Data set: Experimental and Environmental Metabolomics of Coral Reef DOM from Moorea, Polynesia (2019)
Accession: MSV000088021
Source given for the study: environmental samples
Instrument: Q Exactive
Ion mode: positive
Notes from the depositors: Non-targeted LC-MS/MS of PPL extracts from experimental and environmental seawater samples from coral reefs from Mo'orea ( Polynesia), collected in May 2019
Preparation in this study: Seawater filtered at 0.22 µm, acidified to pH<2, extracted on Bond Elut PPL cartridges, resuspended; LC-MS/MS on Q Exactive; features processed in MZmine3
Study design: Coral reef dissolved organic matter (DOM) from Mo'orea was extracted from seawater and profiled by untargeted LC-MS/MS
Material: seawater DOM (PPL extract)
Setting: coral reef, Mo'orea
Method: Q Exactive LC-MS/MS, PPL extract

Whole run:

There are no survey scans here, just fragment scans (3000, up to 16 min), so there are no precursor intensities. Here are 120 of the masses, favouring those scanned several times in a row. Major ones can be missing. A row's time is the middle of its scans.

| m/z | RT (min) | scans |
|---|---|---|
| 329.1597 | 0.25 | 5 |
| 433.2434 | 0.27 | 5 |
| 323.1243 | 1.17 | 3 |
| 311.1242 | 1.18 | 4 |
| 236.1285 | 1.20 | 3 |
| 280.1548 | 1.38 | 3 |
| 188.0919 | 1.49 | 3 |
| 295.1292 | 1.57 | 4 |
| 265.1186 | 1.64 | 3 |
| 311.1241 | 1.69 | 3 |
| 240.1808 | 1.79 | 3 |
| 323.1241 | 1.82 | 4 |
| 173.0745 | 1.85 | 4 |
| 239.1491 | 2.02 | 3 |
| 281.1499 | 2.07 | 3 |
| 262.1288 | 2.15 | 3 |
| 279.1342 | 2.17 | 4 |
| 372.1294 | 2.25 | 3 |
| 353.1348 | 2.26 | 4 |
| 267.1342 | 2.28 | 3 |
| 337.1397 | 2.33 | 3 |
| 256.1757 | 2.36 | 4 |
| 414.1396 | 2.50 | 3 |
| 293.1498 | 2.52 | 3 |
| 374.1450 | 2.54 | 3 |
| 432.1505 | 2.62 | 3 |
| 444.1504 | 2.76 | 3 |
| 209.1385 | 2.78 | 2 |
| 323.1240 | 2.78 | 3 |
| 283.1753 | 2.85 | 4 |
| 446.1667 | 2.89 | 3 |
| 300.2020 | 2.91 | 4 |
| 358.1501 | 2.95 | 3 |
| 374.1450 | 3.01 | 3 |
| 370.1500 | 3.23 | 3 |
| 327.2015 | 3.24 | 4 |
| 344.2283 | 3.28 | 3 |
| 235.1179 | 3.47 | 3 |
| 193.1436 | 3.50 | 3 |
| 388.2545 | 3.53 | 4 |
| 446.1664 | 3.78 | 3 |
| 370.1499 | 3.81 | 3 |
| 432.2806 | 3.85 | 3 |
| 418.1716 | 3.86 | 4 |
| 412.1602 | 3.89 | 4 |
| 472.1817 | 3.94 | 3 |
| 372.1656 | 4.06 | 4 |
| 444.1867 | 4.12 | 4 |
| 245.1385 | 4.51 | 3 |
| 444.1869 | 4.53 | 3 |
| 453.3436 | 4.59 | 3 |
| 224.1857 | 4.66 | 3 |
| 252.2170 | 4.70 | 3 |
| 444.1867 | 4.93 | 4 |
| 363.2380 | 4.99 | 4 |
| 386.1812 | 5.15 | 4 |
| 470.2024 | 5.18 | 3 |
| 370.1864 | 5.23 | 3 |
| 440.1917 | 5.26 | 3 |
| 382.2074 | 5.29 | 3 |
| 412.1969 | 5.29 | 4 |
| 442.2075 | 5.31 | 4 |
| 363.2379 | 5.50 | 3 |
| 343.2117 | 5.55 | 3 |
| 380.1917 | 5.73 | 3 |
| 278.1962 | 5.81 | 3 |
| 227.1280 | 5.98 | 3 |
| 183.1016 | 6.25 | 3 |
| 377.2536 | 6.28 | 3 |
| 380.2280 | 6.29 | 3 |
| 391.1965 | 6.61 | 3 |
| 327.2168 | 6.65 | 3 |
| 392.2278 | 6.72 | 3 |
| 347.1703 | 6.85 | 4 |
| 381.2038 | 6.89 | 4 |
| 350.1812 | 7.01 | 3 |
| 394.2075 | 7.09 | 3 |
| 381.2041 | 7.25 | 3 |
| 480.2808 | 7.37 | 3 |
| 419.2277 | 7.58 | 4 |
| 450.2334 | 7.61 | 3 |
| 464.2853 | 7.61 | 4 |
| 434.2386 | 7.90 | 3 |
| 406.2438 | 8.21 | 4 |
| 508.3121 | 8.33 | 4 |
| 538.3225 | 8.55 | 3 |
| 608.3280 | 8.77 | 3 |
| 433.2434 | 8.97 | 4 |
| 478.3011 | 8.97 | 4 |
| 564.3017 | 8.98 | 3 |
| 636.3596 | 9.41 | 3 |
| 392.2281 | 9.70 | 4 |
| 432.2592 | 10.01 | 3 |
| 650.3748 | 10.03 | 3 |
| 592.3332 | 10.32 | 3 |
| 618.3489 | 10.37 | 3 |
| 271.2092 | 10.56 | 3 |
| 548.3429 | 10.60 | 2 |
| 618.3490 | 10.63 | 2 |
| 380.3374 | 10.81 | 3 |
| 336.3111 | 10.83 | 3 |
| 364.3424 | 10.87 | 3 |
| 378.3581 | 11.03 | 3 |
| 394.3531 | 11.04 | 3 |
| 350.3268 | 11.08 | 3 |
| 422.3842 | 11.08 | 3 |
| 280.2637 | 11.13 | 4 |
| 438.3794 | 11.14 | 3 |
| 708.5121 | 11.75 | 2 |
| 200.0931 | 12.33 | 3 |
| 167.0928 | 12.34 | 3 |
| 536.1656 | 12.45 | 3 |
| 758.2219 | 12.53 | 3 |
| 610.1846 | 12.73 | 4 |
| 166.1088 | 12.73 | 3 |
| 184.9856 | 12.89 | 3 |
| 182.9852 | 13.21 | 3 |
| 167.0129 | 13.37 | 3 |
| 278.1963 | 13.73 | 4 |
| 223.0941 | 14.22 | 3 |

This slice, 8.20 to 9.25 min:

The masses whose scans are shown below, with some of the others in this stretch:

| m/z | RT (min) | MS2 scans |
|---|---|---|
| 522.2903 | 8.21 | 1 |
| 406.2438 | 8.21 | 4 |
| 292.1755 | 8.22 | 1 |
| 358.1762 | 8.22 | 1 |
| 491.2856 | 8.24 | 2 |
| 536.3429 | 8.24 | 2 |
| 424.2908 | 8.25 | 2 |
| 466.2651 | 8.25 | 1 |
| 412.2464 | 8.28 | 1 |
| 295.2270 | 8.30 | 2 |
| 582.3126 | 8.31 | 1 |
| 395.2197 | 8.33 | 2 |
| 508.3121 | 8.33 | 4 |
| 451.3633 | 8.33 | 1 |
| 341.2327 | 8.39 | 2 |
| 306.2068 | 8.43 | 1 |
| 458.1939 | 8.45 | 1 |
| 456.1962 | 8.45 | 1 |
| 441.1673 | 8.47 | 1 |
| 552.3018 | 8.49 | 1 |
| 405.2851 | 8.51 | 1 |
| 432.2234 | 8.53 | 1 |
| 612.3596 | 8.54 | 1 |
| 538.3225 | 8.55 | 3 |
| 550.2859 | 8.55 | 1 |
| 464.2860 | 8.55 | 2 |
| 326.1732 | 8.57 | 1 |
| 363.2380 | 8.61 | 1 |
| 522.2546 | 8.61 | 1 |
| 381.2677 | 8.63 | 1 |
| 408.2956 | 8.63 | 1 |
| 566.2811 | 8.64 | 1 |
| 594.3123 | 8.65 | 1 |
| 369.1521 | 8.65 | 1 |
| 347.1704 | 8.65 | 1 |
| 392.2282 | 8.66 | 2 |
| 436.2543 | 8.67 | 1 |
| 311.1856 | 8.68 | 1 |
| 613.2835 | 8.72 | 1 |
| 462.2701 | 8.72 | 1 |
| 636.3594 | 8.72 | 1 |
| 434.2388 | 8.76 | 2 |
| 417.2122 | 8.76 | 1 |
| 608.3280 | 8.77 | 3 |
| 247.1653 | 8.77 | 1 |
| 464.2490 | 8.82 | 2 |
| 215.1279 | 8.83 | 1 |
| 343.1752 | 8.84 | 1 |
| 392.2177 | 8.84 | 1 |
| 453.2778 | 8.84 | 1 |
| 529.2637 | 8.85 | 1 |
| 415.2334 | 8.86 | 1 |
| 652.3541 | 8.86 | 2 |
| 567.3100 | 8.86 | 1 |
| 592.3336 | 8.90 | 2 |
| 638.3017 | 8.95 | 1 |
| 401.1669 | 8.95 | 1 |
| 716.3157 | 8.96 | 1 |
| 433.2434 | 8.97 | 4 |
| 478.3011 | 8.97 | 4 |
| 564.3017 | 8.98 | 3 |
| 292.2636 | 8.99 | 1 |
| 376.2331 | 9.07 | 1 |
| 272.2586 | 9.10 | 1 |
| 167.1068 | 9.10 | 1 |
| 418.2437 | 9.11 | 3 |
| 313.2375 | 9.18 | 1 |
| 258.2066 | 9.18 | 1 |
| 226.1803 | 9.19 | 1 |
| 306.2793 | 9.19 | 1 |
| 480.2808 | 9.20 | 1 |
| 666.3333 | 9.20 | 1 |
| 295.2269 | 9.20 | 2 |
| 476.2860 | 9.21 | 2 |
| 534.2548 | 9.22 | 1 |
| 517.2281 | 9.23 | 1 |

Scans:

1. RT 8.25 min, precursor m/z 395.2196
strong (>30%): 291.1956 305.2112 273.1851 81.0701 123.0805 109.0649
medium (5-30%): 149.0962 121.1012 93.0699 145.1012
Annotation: Tentative formulas, best first: C23H32NaO4+, score 0.14. Fragments with one fitting formula: 149.0962 C10H13O+, 145.1012 C11H13+, 123.0805 C8H11O+, 121.1012 C9H13+, 109.0649 C7H9O+, 93.0699 C7H9+, 81.0701 C6H9+.

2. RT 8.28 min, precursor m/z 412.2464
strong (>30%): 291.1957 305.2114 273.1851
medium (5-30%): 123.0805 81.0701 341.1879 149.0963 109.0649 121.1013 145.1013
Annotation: Ion formula probably C19H39ClNO6+. (p = 0.88).
Fragment ions:
  81.0701 C6H9+
  109.0649 C7H9O+
  121.1013 C9H13+
  123.0805 C8H11O+
  145.1013 C11H13+
  149.0963 C10H13O+
  341.1879 C19H30ClO3+

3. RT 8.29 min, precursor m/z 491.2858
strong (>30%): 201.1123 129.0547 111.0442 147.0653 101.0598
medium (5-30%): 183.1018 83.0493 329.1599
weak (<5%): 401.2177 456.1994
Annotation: [M+H]+ of C24H42O10, probably O=C(CCCCC(=O)OCCCCOC(=O)CCCCC(=O)OCCCCO)OCCCCO. (p = 0.72). Likely class: Carboxylic acids and derivatives.
Possible structures for C24H42O10 [M+H]+ (probability):
  O=C(CCCCC(=O)OCCCCOC(=O)CCCCC(=O)OCCCCO)OCCCCO 72%
  none of these 28%
Fragment ions:
  83.0493 C5H7O+
  101.0598 C5H9O2+
  111.0442 C6H7O2+
  183.1018 C10H15O3+
  201.1123 C10H17O4+ (*C(=O)CCCCC(=O)OCCCCO)
  329.1599 C16H25O7+

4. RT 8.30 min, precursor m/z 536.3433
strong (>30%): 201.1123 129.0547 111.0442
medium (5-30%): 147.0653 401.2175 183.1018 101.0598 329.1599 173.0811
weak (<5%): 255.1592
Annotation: Ion C26H50NO10+, likely [M+NH4]+ of C26H46O10; structure open. (p = 0.84).
Fragment ions:
  101.0598 C5H9O2+
  111.0442 C6H7O2+
  173.0811 C8H13O4+
  183.1018 C10H15O3+
  201.1123 C10H17O4+
  255.1592 C14H23O4+

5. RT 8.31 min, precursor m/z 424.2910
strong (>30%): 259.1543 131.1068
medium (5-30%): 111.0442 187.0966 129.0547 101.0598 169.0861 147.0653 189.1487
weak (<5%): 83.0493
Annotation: Ion C20H42NO8+, likely [M+NH4]+ of C20H38O8; structure open. (p = 0.97).
Fragment ions:
  83.0493 C5H7O+
  101.0598 C5H9O2+
  111.0442 C6H7O2+
  131.1068 C7H15O2+
  169.0861 C9H13O3+
  187.0966 C9H15O4+
  189.1487 C10H21O3+

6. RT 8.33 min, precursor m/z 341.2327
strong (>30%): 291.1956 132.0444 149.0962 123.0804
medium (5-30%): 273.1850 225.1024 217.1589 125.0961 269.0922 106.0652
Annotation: Ion formula probably C19H33O5+. (p = 0.75).
Fragment ions:
  123.0804 C8H11O+
  125.0961 C8H13O+
  149.0962 C10H13O+
  273.1850 C18H25O2+
  291.1956 C18H27O3+

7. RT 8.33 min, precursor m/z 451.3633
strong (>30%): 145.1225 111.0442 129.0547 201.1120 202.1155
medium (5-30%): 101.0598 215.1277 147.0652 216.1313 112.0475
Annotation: Ion formula probably C24H51O7+. A better scan would help confirm this. (p = 0.79).
Fragment ions:
  101.0598 C5H9O2+
  111.0442 C6H7O2+
  145.1225 C8H17O2+
  201.1120 C10H17O4+
  215.1277 C11H19O4+

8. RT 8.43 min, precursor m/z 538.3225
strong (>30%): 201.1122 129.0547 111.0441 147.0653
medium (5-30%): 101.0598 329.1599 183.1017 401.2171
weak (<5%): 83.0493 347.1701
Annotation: Ion C25H48NO11+, likely [M+NH4]+ of C25H44O11; structure open. (p = 0.87).
Fragment ions:
  83.0493 C5H7O+
  101.0598 C5H9O2+
  111.0441 C6H7O2+
  183.1017 C10H15O3+
  201.1122 C10H17O4+

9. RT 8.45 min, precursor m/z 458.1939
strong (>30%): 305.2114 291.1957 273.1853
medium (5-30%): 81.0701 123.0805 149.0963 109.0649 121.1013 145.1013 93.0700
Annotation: Ion formula probably C23H33KNO6+. This ion alone may not settle the call. (p = 0.81).
Fragment ions:
  81.0701 C6H9+
  93.0700 C7H9+
  109.0649 C7H9O+
  121.1013 C9H13+
  123.0805 C8H11O+
  145.1013 C11H13+
  149.0963 C10H13O+
  273.1853 C18H25O2+
  291.1957 C18H27O3+
  305.2114 C19H29O3+

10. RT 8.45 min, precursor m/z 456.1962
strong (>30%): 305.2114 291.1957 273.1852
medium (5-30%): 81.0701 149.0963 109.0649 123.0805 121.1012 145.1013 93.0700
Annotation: Tentative formulas, best first: C24H30N3O4S+, score 0.11. Fragments with one fitting formula: 149.0963 C10H13O+, 145.1013 C11H13+, 123.0805 C8H11O+, 121.1012 C9H13+, 109.0649 C7H9O+, 93.0700 C7H9+, 81.0701 C6H9+.

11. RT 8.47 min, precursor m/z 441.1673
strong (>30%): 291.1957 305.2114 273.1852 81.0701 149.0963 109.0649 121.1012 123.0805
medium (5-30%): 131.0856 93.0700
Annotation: Ion formula probably C23H30KO6+. (p = 0.86).
Fragment ions:
  81.0701 C6H9+
  93.0700 C7H9+
  109.0649 C7H9O+
  121.1012 C9H13+
  123.0805 C8H11O+
  131.0856 C10H11+
  149.0963 C10H13O+
  273.1852 C18H25O2+
  291.1957 C18H27O3+
  305.2114 C19H29O3+

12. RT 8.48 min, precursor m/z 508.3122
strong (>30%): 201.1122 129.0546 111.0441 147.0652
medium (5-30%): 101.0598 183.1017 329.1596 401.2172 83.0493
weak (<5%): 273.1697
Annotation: [M+NH4]+ of C24H42O10, probably O=C(CCCCC(=O)OCCCCOC(=O)CCCCC(=O)OCCCCO)OCCCCO. (p = 0.78). Likely class: Carboxylic acids and derivatives.
Possible structures for C24H42O10 [M+NH4]+ (probability):
  O=C(CCCCC(=O)OCCCCOC(=O)CCCCC(=O)OCCCCO)OCCCCO 78%
  none of these 22%
Fragment ions:
  83.0493 C5H7O+
  101.0598 C5H9O2+
  111.0441 C6H7O2+
  183.1017 C10H15O3+
  201.1122 C10H17O4+ (*C(=O)CCCCC(=O)OCCCCO)

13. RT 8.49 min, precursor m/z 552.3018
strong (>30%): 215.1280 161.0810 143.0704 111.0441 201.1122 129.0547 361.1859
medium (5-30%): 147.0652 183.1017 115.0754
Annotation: Ion C25H46NO12+, likely [M+NH4]+ of C25H42O12; structure open. (p = 0.99).
Fragment ions:
  111.0441 C6H7O2+
  115.0754 C6H11O2+
  143.0704 C7H11O3+
  161.0810 C7H13O4+
  183.1017 C10H15O3+
  201.1122 C10H17O4+
  215.1280 C11H19O4+
  361.1859 C17H29O8+

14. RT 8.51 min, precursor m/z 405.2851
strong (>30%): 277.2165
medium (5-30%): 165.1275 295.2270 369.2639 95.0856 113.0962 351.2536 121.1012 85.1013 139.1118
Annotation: A weak lead: MG 18:1;O3, C21H40O7, [M+H]+. (p = 0.54).
Fragment ions:
  85.1013 C6H13+
  95.0856 C7H11+
  113.0962 C7H13O+
  121.1012 C9H13+
  139.1118 C9H15O+
  165.1275 C11H17O+
  277.2165 C18H29O2+
  295.2270 C18H31O3+
  351.2536 C21H35O4+ loss of 3 H2O
  369.2639 C21H37O5+ loss of 2 H2O

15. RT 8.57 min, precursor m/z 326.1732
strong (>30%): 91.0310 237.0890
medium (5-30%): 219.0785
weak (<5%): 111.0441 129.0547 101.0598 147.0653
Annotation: Ion formula probably C18H25NNaO3+. This ion alone may not settle the call. Some main peaks are unassigned, so the spectrum may be mixed.

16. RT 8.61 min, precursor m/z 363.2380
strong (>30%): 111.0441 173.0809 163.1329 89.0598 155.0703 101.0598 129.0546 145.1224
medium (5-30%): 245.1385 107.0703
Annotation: Ion C18H35O7+, likely [M+H]+ of C18H34O7; structure open. (p = 1.00).
Fragment ions:
  89.0598 C4H9O2+
  101.0598 C5H9O2+
  107.0703 C4H11O3+
  111.0441 C6H7O2+
  145.1224 C8H17O2+
  155.0703 C8H11O3+
  163.1329 C8H19O3+
  173.0809 C8H13O4+
  245.1385 C12H21O5+

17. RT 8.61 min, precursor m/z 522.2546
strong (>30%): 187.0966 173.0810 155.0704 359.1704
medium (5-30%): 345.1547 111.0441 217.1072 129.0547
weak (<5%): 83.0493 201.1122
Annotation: Ion C23H40NO12+, likely [M+NH4]+ of C23H36O12; structure open. (p = 0.94). Likely class: Carboxylic acids and derivatives.
Fragment ions:
  83.0493 C5H7O+
  111.0441 C6H7O2+
  155.0704 C8H11O3+
  173.0810 C8H13O4+
  187.0966 C9H15O4+
  217.1072 C10H17O5+
  345.1547 C16H25O8+
  359.1704 C17H27O8+

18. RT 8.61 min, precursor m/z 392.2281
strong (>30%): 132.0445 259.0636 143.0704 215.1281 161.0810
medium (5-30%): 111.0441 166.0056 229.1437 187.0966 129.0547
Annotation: The ion is C18H34NO8+. (p = 1.00).
Fragment ions:
  111.0441 C6H7O2+
  143.0704 C7H11O3+
  161.0810 C7H13O4+
  187.0966 C9H15O4+
  215.1281 C11H19O4+
  229.1437 C12H21O4+

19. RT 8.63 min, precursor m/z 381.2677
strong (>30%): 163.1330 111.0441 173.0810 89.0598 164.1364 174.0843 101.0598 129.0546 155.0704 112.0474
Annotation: Ion formula probably C18H38NO7+. What was isolated is the M+1 isotope of that ion. (p = 0.74)

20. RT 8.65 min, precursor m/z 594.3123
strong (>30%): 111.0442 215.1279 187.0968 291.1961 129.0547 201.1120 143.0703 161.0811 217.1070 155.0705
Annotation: Ion C27H48NO13+, likely [M+NH4]+ of C27H44O13; structure open. (p = 0.84).
Fragment ions:
  111.0442 C6H7O2+
  143.0703 C7H11O3+
  155.0705 C8H11O3+
  161.0811 C7H13O4+
  187.0968 C9H15O4+
  201.1120 C10H17O4+
  215.1279 C11H19O4+
  217.1070 C10H17O5+
  291.1961 C18H27O3+

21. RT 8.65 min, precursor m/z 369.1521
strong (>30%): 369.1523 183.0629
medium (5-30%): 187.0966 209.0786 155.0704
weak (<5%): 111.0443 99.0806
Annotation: Ion C16H26NaO8+, likely [M+Na]+ of C16H26O8; structure open. (p = 0.98).
Possible structures for C16H26O8 [M+Na]+ (probability):
  COC(=O)CCCCC(=O)OCCOC(=O)CCCCC(=O)OC (in silico) 14%
  COC(=O)CCCCC(=O)COCOC(=O)CCCCC(=O)OC 6%
  none of these 80%
Fragment ions:
  155.0704 C8H11O3+
  183.0629 C7H12NaO4+
  187.0966 C9H15O4+
  209.0786 C9H14NaO4+
  369.1523 C16H26NaO8+ precursor

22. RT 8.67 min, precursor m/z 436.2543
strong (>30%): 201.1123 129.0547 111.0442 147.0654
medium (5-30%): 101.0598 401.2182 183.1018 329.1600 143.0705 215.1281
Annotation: [M+NH4]+ of C20H34O9; best candidate, uncertain: (AA-BD)2 linear, O=C(O)CCCCC(=O)OCCCCOC(=O)CCCCC(=O)OCCCCO. (p = 0.62). Likely class: Hydroxy acids and derivatives.
Possible structures for C20H34O9 [M+NH4]+ (probability):
  (AA-BD)2 linear, O=C(O)CCCCC(=O)OCCCCOC(=O)CCCCC(=O)OCCCCO 62%
  none of these 38%
Fragment ions:
  101.0598 C5H9O2+
  111.0442 C6H7O2+
  143.0705 C7H11O3+
  183.1018 C10H15O3+
  201.1123 C10H17O4+
  215.1281 C11H19O4+
  401.2182 C20H33O8+ loss of H2O + NH3

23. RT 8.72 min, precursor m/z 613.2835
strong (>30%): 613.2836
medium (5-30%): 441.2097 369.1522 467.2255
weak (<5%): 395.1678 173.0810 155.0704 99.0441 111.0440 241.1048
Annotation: Ion C28H46NaO13+, likely [M+Na]+ of C28H46O13; structure open. (p = 0.90).
Fragment ions:
  99.0441 C5H7O2+
  111.0440 C6H7O2+
  155.0704 C8H11O3+
  173.0810 C8H13O4+
  241.1048 C10H18NaO5+
  369.1522 C16H26NaO8+
  395.1678 C18H28NaO8+
  441.2097 C20H34NaO9+
  467.2255 C22H36NaO9+
  613.2836 C28H46NaO13+ precursor

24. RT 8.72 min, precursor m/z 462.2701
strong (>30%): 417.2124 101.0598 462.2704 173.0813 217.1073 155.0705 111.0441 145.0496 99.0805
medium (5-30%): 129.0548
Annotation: Ion C22H40NO9+, likely [M+NH4]+ of C22H36O9; structure open. (p = 0.82).
Fragment ions:
  99.0805 C6H11O+
  101.0598 C5H9O2+
  111.0441 C6H7O2+
  145.0496 C6H9O4+
  155.0705 C8H11O3+
  173.0813 C8H13O4+
  217.1073 C10H17O5+
  417.2124 C20H33O9+ loss of C2H7N
  462.2704 C22H40NO9+ precursor

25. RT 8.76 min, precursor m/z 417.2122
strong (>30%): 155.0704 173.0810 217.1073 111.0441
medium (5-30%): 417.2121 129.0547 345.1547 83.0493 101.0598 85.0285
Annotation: Ion C20H33O9+, likely [M+H]+ of C20H32O9; structure open. (p = 0.72).
Possible structures for C20H32O9 [M+H]+ (probability):
  O=C1CCCCC(=O)OCCOCCOC(=O)CCCCC(=O)OCCCCO1 (in silico) 12%
  CC1CCOC(=O)CCCCC(=O)OCCOCCOC(=O)CCCCC(=O)O1 (in silico) 3%
  none of these 85%
Fragment ions:
  83.0493 C5H7O+
  85.0285 C4H5O2+
  101.0598 C5H9O2+
  111.0441 C6H7O2+
  155.0704 C8H11O3+
  173.0810 C8H13O4+
  217.1073 C10H17O5+
  345.1547 C16H25O8+ loss of C4H8O
  417.2121 C20H33O9+ precursor

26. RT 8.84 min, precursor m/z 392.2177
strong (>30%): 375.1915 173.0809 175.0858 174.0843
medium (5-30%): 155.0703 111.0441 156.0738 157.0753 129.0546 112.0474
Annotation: Probably not a sample metabolite as such: magnesium adduct ion, MgC18H37O5Cl+. (p = 0.71)

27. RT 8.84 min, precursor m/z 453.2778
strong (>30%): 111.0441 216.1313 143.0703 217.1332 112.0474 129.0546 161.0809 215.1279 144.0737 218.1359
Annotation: Fragments with one fitting formula: 161.0809 C7H13O4+, 143.0703 C7H11O3+, 111.0441 C6H7O2+.

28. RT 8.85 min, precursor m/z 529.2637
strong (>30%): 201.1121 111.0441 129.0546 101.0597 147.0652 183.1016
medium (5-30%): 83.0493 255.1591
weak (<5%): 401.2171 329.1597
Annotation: Ion formula probably C26H41O11+. This ion alone may not settle the call. (p = 0.75).
Fragment ions:
  83.0493 C5H7O+
  101.0597 C5H9O2+
  111.0441 C6H7O2+
  183.1016 C10H15O3+
  201.1121 C10H17O4+
  255.1591 C14H23O4+

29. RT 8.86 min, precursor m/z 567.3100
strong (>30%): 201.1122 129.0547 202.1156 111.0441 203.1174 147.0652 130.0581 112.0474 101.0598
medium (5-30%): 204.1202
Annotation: Fragments with one fitting formula: 111.0441 C6H7O2+, 101.0598 C5H9O2+.

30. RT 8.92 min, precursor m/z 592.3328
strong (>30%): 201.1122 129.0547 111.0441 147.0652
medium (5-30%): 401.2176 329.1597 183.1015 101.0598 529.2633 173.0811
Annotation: Ion C28H50NO12+, likely [M+NH4]+ of C28H46O12; structure open. (p = 0.89). Likely class: Carboxylic acids and derivatives.
Fragment ions:
  101.0598 C5H9O2+
  111.0441 C6H7O2+
  173.0811 C8H13O4+
  183.1015 C10H15O3+
  201.1122 C10H17O4+
  329.1597 C16H25O7+
  401.2176 C20H33O8+
  529.2633 C26H41O11+

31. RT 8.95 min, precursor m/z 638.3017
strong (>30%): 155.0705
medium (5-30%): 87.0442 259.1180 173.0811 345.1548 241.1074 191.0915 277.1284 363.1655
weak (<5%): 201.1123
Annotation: [M+NH4]+ of C28H44O15, probably CC(O)CC(=O)OC(C)CC(=O)OC(C)CC(=O)OC(C)CC(=O)OC(C)CC(=O)OC(C)CC(=O)OC(C)CC(=O)O. (p = 0.75). Likely class: Carboxylic acids and derivatives.
Possible structures for C28H44O15 [M+NH4]+ (probability):
  CC(O)CC(=O)OC(C)CC(=O)OC(C)CC(=O)OC(C)CC(=O)OC(C)CC(=O)OC(C)CC(=O)OC(C)CC(=O)O 75%
  none of these 25%
Fragment ions:
  87.0442 C4H7O2+
  155.0705 C8H11O3+
  173.0811 C8H13O4+
  191.0915 C8H15O5+
  201.1123 C10H17O4+
  241.1074 C12H17O5+
  259.1180 C12H19O6+
  277.1284 C12H21O7+
  345.1548 C16H25O8+
  363.1655 C16H27O9+

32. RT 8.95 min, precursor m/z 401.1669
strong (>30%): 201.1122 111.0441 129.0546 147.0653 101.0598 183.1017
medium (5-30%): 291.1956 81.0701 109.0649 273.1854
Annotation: Tentative formulas, best first: C16H25N4O8+, score 0.28. Fragments with one fitting formula: 111.0441 C6H7O2+, 109.0649 C7H9O+, 101.0598 C5H9O2+, 81.0701 C6H9+.

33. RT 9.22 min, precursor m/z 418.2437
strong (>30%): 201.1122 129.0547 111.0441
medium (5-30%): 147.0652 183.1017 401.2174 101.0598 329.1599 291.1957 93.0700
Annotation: The ion is C20H36NO8+. (p = 1.00).
Fragment ions:
  93.0700 C7H9+
  101.0598 C5H9O2+
  111.0441 C6H7O2+
  183.1017 C10H15O3+
  201.1122 C10H17O4+
  291.1957 C18H27O3+
  329.1599 C16H25O7+ loss of C4H11NO
  401.2174 C20H33O8+ loss of NH3

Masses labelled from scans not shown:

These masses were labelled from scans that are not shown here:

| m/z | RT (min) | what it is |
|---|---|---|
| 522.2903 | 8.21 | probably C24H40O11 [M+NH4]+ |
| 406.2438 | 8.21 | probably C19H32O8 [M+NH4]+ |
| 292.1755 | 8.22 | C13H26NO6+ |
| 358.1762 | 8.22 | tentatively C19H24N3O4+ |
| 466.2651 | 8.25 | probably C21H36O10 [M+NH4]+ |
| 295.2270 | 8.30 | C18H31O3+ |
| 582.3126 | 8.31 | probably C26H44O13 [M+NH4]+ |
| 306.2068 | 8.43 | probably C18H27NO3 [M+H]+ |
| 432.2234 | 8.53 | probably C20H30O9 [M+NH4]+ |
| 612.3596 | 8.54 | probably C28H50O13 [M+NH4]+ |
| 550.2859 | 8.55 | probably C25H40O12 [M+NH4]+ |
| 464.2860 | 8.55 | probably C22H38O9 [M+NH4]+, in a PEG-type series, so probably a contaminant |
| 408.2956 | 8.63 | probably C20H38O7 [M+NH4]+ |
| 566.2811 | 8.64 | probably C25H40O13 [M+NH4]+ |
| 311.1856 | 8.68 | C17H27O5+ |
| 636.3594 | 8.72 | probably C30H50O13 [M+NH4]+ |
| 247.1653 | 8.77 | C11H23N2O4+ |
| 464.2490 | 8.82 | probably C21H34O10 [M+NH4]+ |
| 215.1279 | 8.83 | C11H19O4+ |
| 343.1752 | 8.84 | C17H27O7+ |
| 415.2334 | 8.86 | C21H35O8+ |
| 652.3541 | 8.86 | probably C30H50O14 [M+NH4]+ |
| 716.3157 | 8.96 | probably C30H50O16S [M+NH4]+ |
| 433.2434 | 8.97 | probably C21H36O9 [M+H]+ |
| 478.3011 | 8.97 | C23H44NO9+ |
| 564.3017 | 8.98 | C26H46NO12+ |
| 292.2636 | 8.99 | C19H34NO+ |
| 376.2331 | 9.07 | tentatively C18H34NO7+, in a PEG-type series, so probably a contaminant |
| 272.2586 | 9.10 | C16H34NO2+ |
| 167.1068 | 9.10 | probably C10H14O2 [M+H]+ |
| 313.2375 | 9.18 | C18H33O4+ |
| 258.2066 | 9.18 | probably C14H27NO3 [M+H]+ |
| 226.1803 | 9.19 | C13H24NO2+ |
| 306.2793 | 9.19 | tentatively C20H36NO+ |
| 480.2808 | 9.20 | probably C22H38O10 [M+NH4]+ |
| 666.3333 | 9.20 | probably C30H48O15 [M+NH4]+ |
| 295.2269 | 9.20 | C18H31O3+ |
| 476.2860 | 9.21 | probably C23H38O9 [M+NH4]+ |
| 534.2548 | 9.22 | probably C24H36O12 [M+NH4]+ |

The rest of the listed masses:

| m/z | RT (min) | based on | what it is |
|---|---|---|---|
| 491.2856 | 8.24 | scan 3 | likely O=C(CCCCC(=O)OCCCCOC(=O)CCCCC(=O)OCCCCO)OCCCCO, C24H42O10 [M+H]+, usually a lab contaminant |
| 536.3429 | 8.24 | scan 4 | probably C26H46O10 [M+NH4]+ |
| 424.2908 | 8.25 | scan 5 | probably C20H38O8 [M+NH4]+ |
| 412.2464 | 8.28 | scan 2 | tentatively C19H39ClNO6+ |
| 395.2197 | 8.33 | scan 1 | unknown |
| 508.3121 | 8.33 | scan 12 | likely O=C(CCCCC(=O)OCCCCOC(=O)CCCCC(=O)OCCCCO)OCCCCO, C24H42O10 [M+NH4]+, usually a lab contaminant |
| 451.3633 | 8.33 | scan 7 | tentatively C24H51O7+ |
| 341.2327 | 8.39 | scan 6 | tentatively C19H33O5+ |
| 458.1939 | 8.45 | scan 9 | tentatively C23H33KNO6+ |
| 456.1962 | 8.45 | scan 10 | unknown |
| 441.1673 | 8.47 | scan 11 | tentatively C23H30KO6+ |
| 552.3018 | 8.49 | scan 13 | probably C25H42O12 [M+NH4]+ |
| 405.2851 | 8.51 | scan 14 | tentatively MG 18:1;O3, C21H40O7 [M+H]+ |
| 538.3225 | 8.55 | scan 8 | probably C25H44O11 [M+NH4]+ |
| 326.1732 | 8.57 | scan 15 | tentatively C18H25NNaO3+ (the spectrum may be mixed) |
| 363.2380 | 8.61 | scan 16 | probably C18H34O7 [M+H]+ |
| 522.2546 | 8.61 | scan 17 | probably C23H36O12 [M+NH4]+ |
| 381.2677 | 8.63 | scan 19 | perhaps an isotope peak of C18H38NO7+ |
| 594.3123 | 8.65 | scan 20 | probably C27H44O13 [M+NH4]+ |
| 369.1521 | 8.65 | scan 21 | probably C16H26O8 [M+Na]+ |
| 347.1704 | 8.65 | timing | probably [M+H]+ of the molecule that gives 369.1521 (C16H26O8) |
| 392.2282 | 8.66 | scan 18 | C18H34NO8+ |
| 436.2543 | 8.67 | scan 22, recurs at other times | tentatively (AA-BD)2 linear, C20H34O9 [M+NH4]+, usually a lab contaminant (perhaps background, or a peak's tail) |
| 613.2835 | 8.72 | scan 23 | probably C28H46O13 [M+Na]+ |
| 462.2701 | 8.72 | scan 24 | probably C22H36O9 [M+NH4]+ |
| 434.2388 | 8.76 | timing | probably [M+NH4]+ of the molecule that gives 417.2122 (C20H32O9) |
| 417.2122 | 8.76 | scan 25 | probably C20H32O9 [M+H]+ |
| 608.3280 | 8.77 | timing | probably [M+NH4]+ of the molecule that gives 613.2835 (C28H46O13) |
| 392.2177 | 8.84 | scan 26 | probably a magnesium adduct ion |
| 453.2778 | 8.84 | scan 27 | unknown |
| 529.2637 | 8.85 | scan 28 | tentatively C26H41O11+ |
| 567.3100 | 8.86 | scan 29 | unknown |
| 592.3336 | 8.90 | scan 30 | probably C28H46O12 [M+NH4]+ |
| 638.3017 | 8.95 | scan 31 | likely CC(O)CC(=O)OC(C)CC(=O)OC(C)CC(=O)OC(C)CC(=O)OC(C)CC(=O)OC(C)CC(=O)OC(C)CC(=O)O, C28H44O15 [M+NH4]+, usually a lab contaminant |
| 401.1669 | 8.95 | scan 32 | unknown |
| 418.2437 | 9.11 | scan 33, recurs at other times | C20H36NO8+ (perhaps background, or a peak's tail) |
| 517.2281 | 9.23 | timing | probably [M+H]+ of the molecule that gives 534.2548 (C24H36O12) |

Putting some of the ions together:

- At 8.65 min, 2 masses probably come from one molecule, C16H26O8: 369.1521 [M+Na]+ and 347.1704 [M+H]+.
- At 8.72 min, 2 masses probably come from one molecule, C28H46O13: 613.2835 [M+Na]+ and 608.3280 [M+NH4]+.
- At 8.76 min, 2 masses probably come from one molecule, C20H32O9: 417.2122 [M+H]+ and 434.2388 [M+NH4]+.
- At 9.22 min, 2 masses probably come from one molecule, C24H36O12: 534.2548 [M+NH4]+ and 517.2281 [M+H]+.